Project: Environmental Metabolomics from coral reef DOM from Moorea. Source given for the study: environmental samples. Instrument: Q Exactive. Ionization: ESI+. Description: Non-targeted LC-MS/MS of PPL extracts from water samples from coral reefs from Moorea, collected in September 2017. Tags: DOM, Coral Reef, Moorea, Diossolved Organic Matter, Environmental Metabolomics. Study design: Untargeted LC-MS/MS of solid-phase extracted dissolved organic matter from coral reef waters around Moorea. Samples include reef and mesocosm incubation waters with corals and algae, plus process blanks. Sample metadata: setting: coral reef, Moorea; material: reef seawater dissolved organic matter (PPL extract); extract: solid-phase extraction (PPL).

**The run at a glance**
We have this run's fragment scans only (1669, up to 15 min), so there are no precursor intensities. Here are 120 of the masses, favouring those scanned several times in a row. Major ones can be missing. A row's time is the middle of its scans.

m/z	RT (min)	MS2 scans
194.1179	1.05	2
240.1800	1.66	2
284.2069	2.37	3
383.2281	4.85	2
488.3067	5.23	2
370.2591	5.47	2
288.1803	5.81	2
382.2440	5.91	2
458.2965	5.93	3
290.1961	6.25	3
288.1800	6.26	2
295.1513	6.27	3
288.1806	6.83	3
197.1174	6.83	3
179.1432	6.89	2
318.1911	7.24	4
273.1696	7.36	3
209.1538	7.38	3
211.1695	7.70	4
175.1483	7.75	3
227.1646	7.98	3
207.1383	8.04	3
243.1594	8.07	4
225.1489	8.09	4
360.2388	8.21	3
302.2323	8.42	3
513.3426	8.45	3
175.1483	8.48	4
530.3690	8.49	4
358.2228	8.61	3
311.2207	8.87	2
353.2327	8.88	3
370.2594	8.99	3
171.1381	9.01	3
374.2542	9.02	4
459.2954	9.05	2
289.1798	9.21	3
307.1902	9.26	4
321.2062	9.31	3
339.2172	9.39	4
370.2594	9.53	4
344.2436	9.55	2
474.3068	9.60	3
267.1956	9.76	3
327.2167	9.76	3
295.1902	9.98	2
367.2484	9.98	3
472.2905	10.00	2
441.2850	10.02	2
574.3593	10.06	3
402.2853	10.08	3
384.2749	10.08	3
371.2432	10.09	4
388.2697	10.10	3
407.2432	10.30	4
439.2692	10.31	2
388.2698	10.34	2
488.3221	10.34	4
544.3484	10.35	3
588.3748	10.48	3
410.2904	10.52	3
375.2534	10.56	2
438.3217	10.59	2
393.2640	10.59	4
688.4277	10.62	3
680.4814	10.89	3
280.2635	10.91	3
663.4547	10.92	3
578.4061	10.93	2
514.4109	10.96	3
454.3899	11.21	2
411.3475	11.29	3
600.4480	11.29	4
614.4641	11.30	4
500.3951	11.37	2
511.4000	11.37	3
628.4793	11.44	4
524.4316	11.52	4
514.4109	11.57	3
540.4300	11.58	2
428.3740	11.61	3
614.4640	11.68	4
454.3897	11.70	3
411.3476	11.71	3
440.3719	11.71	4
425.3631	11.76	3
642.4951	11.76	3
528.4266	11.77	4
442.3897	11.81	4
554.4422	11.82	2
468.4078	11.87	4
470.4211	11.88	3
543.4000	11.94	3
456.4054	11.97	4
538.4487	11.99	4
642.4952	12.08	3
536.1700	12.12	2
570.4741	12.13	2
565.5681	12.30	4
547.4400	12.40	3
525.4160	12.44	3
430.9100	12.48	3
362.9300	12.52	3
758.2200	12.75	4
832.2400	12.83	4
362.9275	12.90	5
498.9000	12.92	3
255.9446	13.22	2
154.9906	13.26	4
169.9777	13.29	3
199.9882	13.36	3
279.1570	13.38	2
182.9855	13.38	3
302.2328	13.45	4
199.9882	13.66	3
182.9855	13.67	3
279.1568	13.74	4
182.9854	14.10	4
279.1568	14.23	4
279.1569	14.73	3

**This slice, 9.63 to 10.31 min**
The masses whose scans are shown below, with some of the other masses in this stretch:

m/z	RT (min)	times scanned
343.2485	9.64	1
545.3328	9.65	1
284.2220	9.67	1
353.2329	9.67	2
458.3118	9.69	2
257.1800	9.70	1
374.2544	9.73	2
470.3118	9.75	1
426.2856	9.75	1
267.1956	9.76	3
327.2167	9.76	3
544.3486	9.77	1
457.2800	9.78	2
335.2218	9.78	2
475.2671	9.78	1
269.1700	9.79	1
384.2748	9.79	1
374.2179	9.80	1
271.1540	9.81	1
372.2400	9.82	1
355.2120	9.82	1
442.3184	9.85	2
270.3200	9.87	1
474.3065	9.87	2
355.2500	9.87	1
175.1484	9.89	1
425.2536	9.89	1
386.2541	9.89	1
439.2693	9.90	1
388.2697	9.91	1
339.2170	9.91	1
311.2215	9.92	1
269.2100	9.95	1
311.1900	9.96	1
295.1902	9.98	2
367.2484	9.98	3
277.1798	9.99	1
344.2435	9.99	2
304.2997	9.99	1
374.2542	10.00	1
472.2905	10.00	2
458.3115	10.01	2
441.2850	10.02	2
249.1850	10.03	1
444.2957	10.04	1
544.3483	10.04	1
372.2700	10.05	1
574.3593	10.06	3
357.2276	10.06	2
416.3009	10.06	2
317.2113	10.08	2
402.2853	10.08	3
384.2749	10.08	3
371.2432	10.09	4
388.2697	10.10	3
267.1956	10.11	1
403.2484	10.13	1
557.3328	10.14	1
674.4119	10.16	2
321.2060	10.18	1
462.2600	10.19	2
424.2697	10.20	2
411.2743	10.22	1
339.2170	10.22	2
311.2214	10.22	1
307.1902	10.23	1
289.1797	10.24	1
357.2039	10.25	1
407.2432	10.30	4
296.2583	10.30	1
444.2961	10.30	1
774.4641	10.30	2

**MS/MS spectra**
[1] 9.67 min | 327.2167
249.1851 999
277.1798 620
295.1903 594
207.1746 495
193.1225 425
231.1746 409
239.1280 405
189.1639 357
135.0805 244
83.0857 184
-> C18H31O5+; most likely C18H30O5 as [M+H]+. No structure assigned.
Peak formulas, by exact mass:
  83.0857: C6H11+
  135.0805: C9H11O+ (loss of C9H20O4)
  189.1639: C14H21+ (loss of C4H10O5)
  193.1225: C12H17O2+ (loss of C6H14O3)
  207.1746: C14H23O+ (loss of C4H8O4)
  231.1746: C16H23O+
  239.1280: C13H19O4+ (loss of C5H12O)
  249.1851: C16H25O2+ (loss of C2H6O3)
  277.1798: C17H25O3+
  295.1903: C17H27O4+ (loss of CH4O)

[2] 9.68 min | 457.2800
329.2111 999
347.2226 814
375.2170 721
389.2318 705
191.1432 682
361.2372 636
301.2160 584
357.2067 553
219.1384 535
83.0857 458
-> C24H41O8+; most likely C24H40O8 as [M+H]+. No structure assigned.
Peak formulas, by exact mass:
  83.0857: C6H11+
  191.1432: C13H19O+
  219.1384: C14H19O2+
  329.2111: C21H29O3+
  347.2226: C21H31O4+
  357.2067: C22H29O4+
  361.2372: C22H33O4+
  375.2170: C22H31O5+
  389.2318: C23H33O5+

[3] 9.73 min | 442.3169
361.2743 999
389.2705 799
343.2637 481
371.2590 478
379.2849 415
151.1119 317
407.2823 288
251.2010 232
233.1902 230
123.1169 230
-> C24H44NO6+; most likely C24H40O6 as [M+NH4]+. No structure assigned.
Peak formulas, by exact mass:
  233.1902: C16H25O+
  251.2010: C16H27O2+ (loss of C8H17NO4)
  343.2637: C23H35O2+
  361.2743: C23H37O3+
  371.2590: C24H35O3+
  379.2849: C23H39O4+ (loss of CH5NO2)
  389.2705: C24H37O4+ (loss of 2 H2O + NH3)
Structure candidates for C24H40O6 [M+NH4]+, most likely first:
  CC(C)(CCCC1CCC(C=CC2CCC(CCCC(C)(C)C(=O)O)O2)O1)C(=O)O, p=0.08
  muqubilone, CC(=O)CCCC(C)(C)C(=O)CCC(C)=CCCC1(C)CCC(C(C)C(=O)O)OO1, p=0.05
  something else, p=0.87

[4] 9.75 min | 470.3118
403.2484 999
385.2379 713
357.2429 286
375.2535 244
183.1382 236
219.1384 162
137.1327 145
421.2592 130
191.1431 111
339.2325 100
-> Composition C25H44NO7+; not identified further.
Peak formulas, by exact mass:
  137.1327: C10H17+
  183.1382: C11H19O2+
  191.1431: C13H19O+
  219.1384: C14H19O2+
  339.2325: C23H31O2+
  357.2429: C23H33O3+
  375.2535: C23H35O4+
  385.2379: C24H33O4+
  403.2484: C24H35O5+
  421.2592: C24H37O6+

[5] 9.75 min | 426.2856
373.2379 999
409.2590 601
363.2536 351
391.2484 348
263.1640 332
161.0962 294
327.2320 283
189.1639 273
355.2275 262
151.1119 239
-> C23H40NO6+; most likely C23H36O6 as [M+NH4]+. No structure assigned.
Peak formulas, by exact mass:
  161.0962: C11H13O+
  189.1639: C14H21+
  263.1640: C16H23O3+ (loss of C7H17NO3)
  327.2320: C22H31O2+
  355.2275: C23H31O3+
  363.2536: C22H35O4+ (loss of CH5NO2)
  373.2379: C23H33O4+ (loss of 2 H2O + NH3)
  391.2484: C23H35O5+ (loss of H2O + NH3)
  409.2590: C23H37O6+ (loss of NH3)

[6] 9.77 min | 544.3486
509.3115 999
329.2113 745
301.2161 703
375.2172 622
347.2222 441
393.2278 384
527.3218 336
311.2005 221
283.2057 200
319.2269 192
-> C28H50NO9+; most likely C28H46O9 as [M+NH4]+. No structure assigned. Some main peaks are unassigned, so the spectrum may be mixed.

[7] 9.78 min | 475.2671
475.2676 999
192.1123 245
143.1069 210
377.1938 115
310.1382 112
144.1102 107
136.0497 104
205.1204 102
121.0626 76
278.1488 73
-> C25H40NaO7+; most likely C25H40O7 as [M+Na]+. No structure assigned. Another ion of the same compound would help confirm this.
Peak formulas, by exact mass:
  121.0626: C6H10NaO+
  143.1069: C8H15O2+
  205.1204: C11H18NaO2+
  377.1938: C19H30NaO6+ (loss of C6H10O)
  475.2676: precursor

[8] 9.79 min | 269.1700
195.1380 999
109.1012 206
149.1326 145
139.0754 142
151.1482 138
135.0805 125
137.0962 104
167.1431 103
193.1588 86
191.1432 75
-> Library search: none. No formula scored well. Small ions: 167.1431 C11H19O+, 151.1482 C11H19+, 149.1326 C11H17+, 137.0962 C9H13O+, 135.0805 C9H11O+, 109.1012 C8H13+.

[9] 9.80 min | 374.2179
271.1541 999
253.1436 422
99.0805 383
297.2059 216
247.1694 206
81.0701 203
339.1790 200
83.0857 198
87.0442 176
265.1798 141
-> C18H32NO7+; most likely C18H28O7 as [M+NH4]+. No structure assigned. Likely class: Carboxylic acids and derivatives.
Peak formulas, by exact mass:
  81.0701: C6H9+
  83.0857: C6H11+
  87.0442: C4H7O2+
  99.0805: C6H11O+
  247.1694: C16H23O2+
  253.1436: C14H21O4+ (loss of C4H11NO3)
  265.1798: C16H25O3+ (loss of C2H7NO4)
  271.1541: C14H23O5+ (loss of C4H9NO2)
  297.2059: C17H29O4+ (loss of CH3NO3)

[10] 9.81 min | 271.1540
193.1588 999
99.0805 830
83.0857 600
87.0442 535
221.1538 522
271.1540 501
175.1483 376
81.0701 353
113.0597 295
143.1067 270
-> Best ion formula, uncertain: C14H23O5+.
Peak formulas, by exact mass:
  81.0701: C6H9+ (loss of C8H14O5)
  83.0857: C6H11+ (loss of C8H12O5)
  87.0442: C4H7O2+ (loss of C10H16O3)
  99.0805: C6H11O+ (loss of C8H12O4)
  113.0597: C6H9O2+ (loss of C8H14O3)
  143.1067: C8H15O2+ (loss of C6H8O3)
  175.1483: C13H19+ (loss of CH4O5)
  193.1588: C13H21O+ (loss of CH2O4)
  271.1540: precursor
Structure candidates for C14H22O5 [M+H]+, most likely first:
  C=C(C)C(=O)OCC(CC)(CO)COC(=O)C(=C)C, p=0.13
  C=C(C)C(=O)OCCC(C)(O)CCOC(=O)C(=C)C, p=0.04
  C=C(C)C(=O)OC(C)COCC(C)OC(=O)C(=C)C, p=0.04
  something else, p=0.79

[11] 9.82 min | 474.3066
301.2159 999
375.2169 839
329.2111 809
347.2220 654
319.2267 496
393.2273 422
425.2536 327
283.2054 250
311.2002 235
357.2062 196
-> C24H44NO8+; most likely C24H40O8 as [M+NH4]+. No structure assigned.
Peak formulas, by exact mass:
  311.2002: C21H27O2+
  329.2111: C21H29O3+
  347.2220: C21H31O4+
  357.2062: C22H29O4+
  375.2169: C22H31O5+
  393.2273: C22H33O6+
  425.2536: C23H37O7+

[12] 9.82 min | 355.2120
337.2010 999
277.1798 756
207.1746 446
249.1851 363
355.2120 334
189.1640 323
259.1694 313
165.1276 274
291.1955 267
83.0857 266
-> Composition C19H31O6+; not identified further.
Peak formulas, by exact mass:
  83.0857: C6H11+
  165.1276: C11H17O+ (loss of C8H14O5)
  189.1640: C14H21+ (loss of C5H10O6)
  207.1746: C14H23O+ (loss of C5H8O5)
  249.1851: C16H25O2+ (loss of C3H6O4)
  259.1694: C17H23O2+
  277.1798: C17H25O3+ (loss of C2H6O3)
  291.1955: C18H27O3+ (loss of CH2O2 + H2O)
  337.2010: C19H29O5+ (loss of H2O)
  355.2120: precursor

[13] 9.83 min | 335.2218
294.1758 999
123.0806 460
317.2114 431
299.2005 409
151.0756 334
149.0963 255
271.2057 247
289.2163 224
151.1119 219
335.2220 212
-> C20H31O4+; most likely C20H30O4 as [M+H]+. No structure assigned.
Peak formulas, by exact mass:
  123.0806: C8H11O+
  149.0963: C10H13O+ (loss of C10H18O3)
  151.0756: C9H11O2+ (loss of C11H20O2)
  271.2057: C19H27O+ (loss of CH2O2 + H2O)
  289.2163: C19H29O2+ (loss of CH2O2)
  299.2005: C20H27O2+ (loss of 2 H2O)
  317.2114: C20H29O3+ (loss of H2O)
  335.2220: precursor

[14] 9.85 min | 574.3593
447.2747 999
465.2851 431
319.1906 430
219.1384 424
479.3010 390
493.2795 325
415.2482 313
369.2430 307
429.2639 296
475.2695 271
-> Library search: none. No formula scored well.

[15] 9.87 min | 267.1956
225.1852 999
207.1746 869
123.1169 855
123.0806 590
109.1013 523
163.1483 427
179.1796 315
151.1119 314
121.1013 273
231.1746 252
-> Composition C16H27O3+; not identified further.
Peak formulas, by exact mass:
  109.1013: C8H13+ (loss of C8H14O3)
  123.0806: C8H11O+ (loss of C8H16O2)
  163.1483: C12H19+ (loss of C4H8O3)
  179.1796: C13H23+ (loss of C3H4O3)
  207.1746: C14H23O+ (loss of C2H4O2)
  225.1852: C14H25O2+ (loss of C2H2O)
  231.1746: C16H23O+ (loss of 2 H2O)

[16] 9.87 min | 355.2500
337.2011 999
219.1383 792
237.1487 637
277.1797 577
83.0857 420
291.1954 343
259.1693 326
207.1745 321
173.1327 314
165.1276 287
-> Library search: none. No formula scored well. Small ions: 165.1276 C11H17O+, 83.0857 C6H11+.

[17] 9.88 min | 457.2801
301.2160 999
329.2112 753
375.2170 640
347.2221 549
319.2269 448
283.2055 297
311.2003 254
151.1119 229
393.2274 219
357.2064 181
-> Best ion formula, uncertain: C24H41O8+.
Peak formulas, by exact mass:
  311.2003: C21H27O2+
  319.2269: C20H31O3+ (loss of C4H10O5)
  329.2112: C21H29O3+
  347.2221: C21H31O4+
  357.2064: C22H29O4+
  375.2170: C22H31O5+
  393.2274: C22H33O6+

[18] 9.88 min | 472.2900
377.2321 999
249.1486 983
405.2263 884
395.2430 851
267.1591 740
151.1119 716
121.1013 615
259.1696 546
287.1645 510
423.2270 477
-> Best ion formula, uncertain: C24H42NO8+.
Peak formulas, by exact mass:
  249.1486: C15H21O3+
  259.1696: C17H23O2+
  267.1591: C15H23O4+
  377.2321: C22H33O5+
  395.2430: C22H35O6+ (loss of C2H7NO2)
  405.2263: C23H33O6+

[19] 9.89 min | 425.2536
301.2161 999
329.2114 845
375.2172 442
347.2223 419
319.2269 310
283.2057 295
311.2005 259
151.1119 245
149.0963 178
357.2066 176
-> Composition C23H37O7+; not identified further.
Peak formulas, by exact mass:
  149.0963: C10H13O+
  283.2057: C20H27O+
  301.2161: C20H29O2+ (loss of C3H8O5)
  311.2005: C21H27O2+
  319.2269: C20H31O3+ (loss of C3H6O4)
  329.2114: C21H29O3+
  347.2223: C21H31O4+ (loss of C2H6O3)
  357.2066: C22H29O4+
  375.2172: C22H31O5+

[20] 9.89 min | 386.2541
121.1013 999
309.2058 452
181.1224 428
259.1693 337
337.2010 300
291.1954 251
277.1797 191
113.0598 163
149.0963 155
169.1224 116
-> Composition C20H36NO6+; not identified further.
Peak formulas, by exact mass:
  113.0598: C6H9O2+
  149.0963: C10H13O+
  169.1224: C10H17O2+
  181.1224: C11H17O2+
  259.1693: C17H23O2+
  277.1797: C17H25O3+
  291.1954: C18H27O3+
  309.2058: C18H29O4+ (loss of C2H7NO2)
  337.2010: C19H29O5+

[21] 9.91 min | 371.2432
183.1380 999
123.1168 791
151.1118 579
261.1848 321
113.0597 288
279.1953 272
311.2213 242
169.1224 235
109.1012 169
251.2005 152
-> C20H35O6+; most likely C20H34O6 as [M+H]+. No structure assigned.
Peak formulas, by exact mass:
  109.1012: C8H13+
  113.0597: C6H9O2+
  169.1224: C10H17O2+
  183.1380: C11H19O2+ (loss of C9H16O4)
  251.2005: C16H27O2+ (loss of C4H8O4)
  261.1848: C17H25O2+
  279.1953: C17H27O3+ (loss of C3H8O3)
  311.2213: C18H31O4+ (loss of C2H4O2)

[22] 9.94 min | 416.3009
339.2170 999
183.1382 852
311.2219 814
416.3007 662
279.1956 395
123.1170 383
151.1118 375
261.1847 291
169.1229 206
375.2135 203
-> Best ion formula, uncertain: C22H42NO6+. A better scan would help confirm this.
Peak formulas, by exact mass:
  169.1229: C10H17O2+
  183.1382: C11H19O2+
  311.2219: C18H31O4+ (loss of C4H11NO2)
  339.2170: C19H31O5+
  416.3007: precursor

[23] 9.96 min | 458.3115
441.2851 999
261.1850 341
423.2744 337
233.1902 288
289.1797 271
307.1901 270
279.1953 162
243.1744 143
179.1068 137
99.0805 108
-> Best ion formula, uncertain: C24H44NO7+.
Peak formulas, by exact mass:
  99.0805: C6H11O+
  179.1068: C11H15O2+
  233.1902: C16H25O+
  243.1744: C17H23O+
  279.1953: C17H27O3+ (loss of C7H17NO4)
  423.2744: C24H39O6+ (loss of H2O + NH3)
  441.2851: C24H41O7+ (loss of NH3)

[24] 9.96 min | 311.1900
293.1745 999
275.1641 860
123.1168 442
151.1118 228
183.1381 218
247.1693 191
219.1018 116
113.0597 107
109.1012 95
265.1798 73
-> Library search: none. No formula scored well. Small ions: 109.1012 C8H13+.

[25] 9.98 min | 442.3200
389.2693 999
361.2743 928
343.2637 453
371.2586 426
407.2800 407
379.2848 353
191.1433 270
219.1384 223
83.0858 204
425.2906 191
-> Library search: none. No formula scored well. Small ions: 83.0858 C6H11+.

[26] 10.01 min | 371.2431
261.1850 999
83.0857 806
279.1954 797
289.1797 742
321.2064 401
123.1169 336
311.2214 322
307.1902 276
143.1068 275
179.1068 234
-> C20H35O6+; most likely C20H34O6 as [M+H]+. No structure assigned.
Peak formulas, by exact mass:
  83.0857: C6H11+
  143.1068: C8H15O2+
  179.1068: C11H15O2+ (loss of C9H20O4)
  261.1850: C17H25O2+
  279.1954: C17H27O3+ (loss of C3H8O3)
  289.1797: C18H25O3+
  307.1902: C18H27O4+
  311.2214: C18H31O4+ (loss of C2H4O2)
  321.2064: C19H29O4+

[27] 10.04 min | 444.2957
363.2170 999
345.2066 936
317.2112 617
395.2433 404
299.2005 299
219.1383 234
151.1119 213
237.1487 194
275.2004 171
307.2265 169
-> C23H42NO7+; most likely C23H38O7 as [M+NH4]+. No structure assigned.
Peak formulas, by exact mass:
  219.1383: C14H19O2+
  237.1487: C14H21O3+
  299.2005: C20H27O2+
  307.2265: C19H31O3+ (loss of C4H11NO4)
  317.2112: C20H29O3+
  345.2066: C21H29O4+
  363.2170: C21H31O5+
  395.2433: C22H35O6+

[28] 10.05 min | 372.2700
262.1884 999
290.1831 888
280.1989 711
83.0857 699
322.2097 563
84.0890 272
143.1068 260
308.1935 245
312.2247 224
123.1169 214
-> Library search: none. No formula scored well. Small ions: 143.1068 C8H15O2+, 83.0857 C6H11+.

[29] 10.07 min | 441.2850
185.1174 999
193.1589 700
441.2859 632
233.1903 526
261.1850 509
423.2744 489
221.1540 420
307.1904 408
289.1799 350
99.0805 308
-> Composition C24H41O7+; not identified further.
Peak formulas, by exact mass:
  99.0805: C6H11O+
  185.1174: C10H17O3+
  193.1589: C13H21O+
  221.1540: C14H21O2+
  233.1903: C16H25O+
  261.1850: C17H25O2+ (loss of C7H16O5)
  307.1904: C18H27O4+ (loss of C6H14O3)
  423.2744: C24H39O6+ (loss of H2O)
  441.2859: precursor

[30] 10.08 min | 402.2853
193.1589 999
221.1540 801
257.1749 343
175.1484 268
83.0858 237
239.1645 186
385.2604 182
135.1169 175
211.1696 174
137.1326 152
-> C21H40NO6+; most likely C21H36O6 as [M+NH4]+. No structure assigned.
Peak formulas, by exact mass:
  83.0858: C6H11+
  137.1326: C10H17+
  175.1484: C13H19+
  193.1589: C13H21O+
  211.1696: C13H23O2+ (loss of C8H17NO4)
  221.1540: C14H21O2+
  239.1645: C14H23O3+ (loss of C7H17NO3)
  257.1749: C14H25O4+ (loss of C7H15NO2)
  385.2604: C21H37O6+ (loss of NH3)

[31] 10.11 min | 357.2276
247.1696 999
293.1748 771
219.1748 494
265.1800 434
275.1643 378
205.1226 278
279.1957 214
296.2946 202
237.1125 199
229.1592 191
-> C19H33O6+; most likely C19H32O6 as [M+H]+. No structure assigned.
Peak formulas, by exact mass:
  219.1748: C15H23O+ (loss of C4H10O5)
  229.1592: C16H21O+
  247.1696: C16H23O2+
  265.1800: C16H25O3+ (loss of C3H8O3)
  275.1643: C17H23O3+
  279.1957: C17H27O3+ (loss of C2H6O3)
  293.1748: C17H25O4+

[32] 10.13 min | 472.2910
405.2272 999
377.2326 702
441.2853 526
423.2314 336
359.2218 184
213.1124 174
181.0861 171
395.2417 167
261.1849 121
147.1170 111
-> C24H42NO8+; most likely C24H38O8 as [M+NH4]+. No structure assigned.
Peak formulas, by exact mass:
  147.1170: C11H15+
  181.0861: C10H13O3+
  213.1124: C11H17O4+
  261.1849: C17H25O2+
  359.2218: C22H31O4+
  377.2326: C22H33O5+
  395.2417: C22H35O6+ (loss of C2H7NO2)
  405.2272: C23H33O6+

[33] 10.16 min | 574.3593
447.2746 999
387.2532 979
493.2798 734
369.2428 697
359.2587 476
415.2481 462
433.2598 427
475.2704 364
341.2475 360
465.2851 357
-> Best ion formula, uncertain: C29H52NO10+.

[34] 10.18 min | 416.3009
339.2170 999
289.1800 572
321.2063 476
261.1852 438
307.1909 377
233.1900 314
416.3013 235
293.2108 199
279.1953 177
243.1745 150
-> C22H42NO6+; most likely C22H38O6 as [M+NH4]+. No structure assigned.

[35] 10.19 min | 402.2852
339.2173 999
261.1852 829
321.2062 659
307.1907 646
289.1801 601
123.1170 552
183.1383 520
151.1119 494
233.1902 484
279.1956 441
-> Best ion formula, uncertain: C21H40NO6+.
Peak formulas, by exact mass:
  183.1383: C11H19O2+
  289.1801: C18H25O3+
  307.1907: C18H27O4+
  321.2062: C19H29O4+
  339.2173: C19H31O5+

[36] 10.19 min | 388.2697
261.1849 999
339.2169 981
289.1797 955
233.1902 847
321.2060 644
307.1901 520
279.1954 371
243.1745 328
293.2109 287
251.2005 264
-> This mass peaks at the same time as that of scan 21, and together they fit one molecule, C20H34O6, as [M+H]+ there and [M+NH4]+ here. So this ion is probably C20H38NO6+.
Peak formulas, by exact mass:
  243.1745: C17H23O+
  251.2005: C16H27O2+ (loss of C4H11NO4)
  261.1849: C17H25O2+
  279.1954: C17H27O3+
  289.1797: C18H25O3+
  293.2109: C18H29O3+
  307.1901: C18H27O4+
  321.2060: C19H29O4+
  339.2169: C19H31O5+

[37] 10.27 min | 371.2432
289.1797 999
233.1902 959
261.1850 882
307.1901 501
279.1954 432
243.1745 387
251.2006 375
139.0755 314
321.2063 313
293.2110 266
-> C20H35O6+; most likely C20H34O6 as [M+H]+. No structure assigned.
Peak formulas, by exact mass:
  139.0755: C8H11O2+
  233.1902: C16H25O+ (loss of C4H10O5)
  243.1745: C17H23O+
  251.2006: C16H27O2+ (loss of C4H8O4)
  261.1850: C17H25O2+
  279.1954: C17H27O3+ (loss of C3H8O3)
  289.1797: C18H25O3+
  293.2110: C18H29O3+ (loss of C2H6O3)
  307.1901: C18H27O4+
  321.2063: C19H29O4+

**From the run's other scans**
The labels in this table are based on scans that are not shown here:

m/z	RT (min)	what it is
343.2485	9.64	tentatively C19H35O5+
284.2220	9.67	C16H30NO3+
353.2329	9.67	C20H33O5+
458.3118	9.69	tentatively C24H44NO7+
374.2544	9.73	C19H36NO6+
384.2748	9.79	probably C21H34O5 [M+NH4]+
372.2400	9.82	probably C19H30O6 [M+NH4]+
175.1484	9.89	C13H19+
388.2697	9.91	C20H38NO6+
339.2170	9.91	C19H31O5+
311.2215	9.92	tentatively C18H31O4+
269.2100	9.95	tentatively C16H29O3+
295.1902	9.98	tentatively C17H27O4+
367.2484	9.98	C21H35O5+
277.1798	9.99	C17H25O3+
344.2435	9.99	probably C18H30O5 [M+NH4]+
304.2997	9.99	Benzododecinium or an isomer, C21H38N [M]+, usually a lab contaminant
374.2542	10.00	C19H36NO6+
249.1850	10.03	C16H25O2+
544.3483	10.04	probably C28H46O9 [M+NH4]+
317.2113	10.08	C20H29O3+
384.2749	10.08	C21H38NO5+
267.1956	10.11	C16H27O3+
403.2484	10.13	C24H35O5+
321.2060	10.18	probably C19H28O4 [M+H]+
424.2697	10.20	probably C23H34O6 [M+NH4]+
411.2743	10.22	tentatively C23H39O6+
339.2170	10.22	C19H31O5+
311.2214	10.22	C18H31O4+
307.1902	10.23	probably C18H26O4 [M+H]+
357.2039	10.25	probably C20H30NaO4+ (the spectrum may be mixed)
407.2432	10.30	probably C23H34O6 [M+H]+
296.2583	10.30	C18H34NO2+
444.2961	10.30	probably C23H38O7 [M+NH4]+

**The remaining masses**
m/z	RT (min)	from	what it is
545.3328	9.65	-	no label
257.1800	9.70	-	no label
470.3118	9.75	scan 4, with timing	probably [M+NH4]+ of the molecule that gives 475.2671 (C25H40O7)
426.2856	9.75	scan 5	probably C23H36O6 [M+NH4]+
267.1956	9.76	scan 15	C16H27O3+
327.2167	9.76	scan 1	probably C18H30O5 [M+H]+
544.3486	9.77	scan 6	probably C28H46O9 [M+NH4]+ (the spectrum may be mixed)
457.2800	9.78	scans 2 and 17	probably C24H40O8 [M+H]+
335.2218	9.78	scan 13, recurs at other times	probably C20H30O4 [M+H]+ (perhaps background, or a peak's tail)
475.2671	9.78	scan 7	probably C25H40O7 [M+Na]+
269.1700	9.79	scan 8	no label
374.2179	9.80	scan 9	probably C18H28O7 [M+NH4]+
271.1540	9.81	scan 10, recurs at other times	tentatively C14H23O5+ (perhaps background, or a peak's tail)
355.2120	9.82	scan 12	C19H31O6+
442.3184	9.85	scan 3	probably C24H40O6 [M+NH4]+
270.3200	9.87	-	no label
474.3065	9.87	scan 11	probably C24H40O8 [M+NH4]+
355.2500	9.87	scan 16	no label
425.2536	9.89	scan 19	C23H37O7+
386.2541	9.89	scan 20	C20H36NO6+
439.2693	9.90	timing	probably [M+H-H2O]+ of the molecule that gives 474.3065 (C24H40O8)
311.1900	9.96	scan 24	no label
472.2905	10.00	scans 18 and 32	probably C24H38O8 [M+NH4]+
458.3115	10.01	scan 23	tentatively C24H44NO7+
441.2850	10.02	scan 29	C24H41O7+
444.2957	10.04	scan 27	probably C23H38O7 [M+NH4]+
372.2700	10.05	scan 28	no label
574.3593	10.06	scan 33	tentatively C29H52NO10+
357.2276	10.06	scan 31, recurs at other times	probably C19H32O6 [M+H]+ (perhaps background, or a peak's tail)
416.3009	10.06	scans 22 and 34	probably C22H38O6 [M+NH4]+
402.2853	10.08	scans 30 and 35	probably C21H36O6 [M+NH4]+
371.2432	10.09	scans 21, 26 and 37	probably C20H34O6 [M+H]+
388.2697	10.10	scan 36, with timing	probably [M+NH4]+ of the molecule that gives 371.2432 (C20H34O6)
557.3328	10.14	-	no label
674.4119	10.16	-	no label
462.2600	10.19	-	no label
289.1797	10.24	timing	probably [M+H-H2O]+ of the molecule that gives 307.1902 (C18H26O4)
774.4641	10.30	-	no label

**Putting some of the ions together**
- At 9.78 min, 2 masses probably come from one molecule, C25H40O7: 475.2671 [M+Na]+ and 470.3118 [M+NH4]+.
- At 9.87 min, 2 masses probably come from one molecule, C24H40O8: 474.3065 [M+NH4]+ and 439.2693 [M+H-H2O]+.
- At 10.09 min, 2 masses probably come from one molecule, C20H34O6: 371.2432 [M+H]+ and 388.2697 [M+NH4]+.
- At 10.23 min, 2 masses probably come from one molecule, C18H26O4: 307.1902 [M+H]+ and 289.1797 [M+H-H2O]+.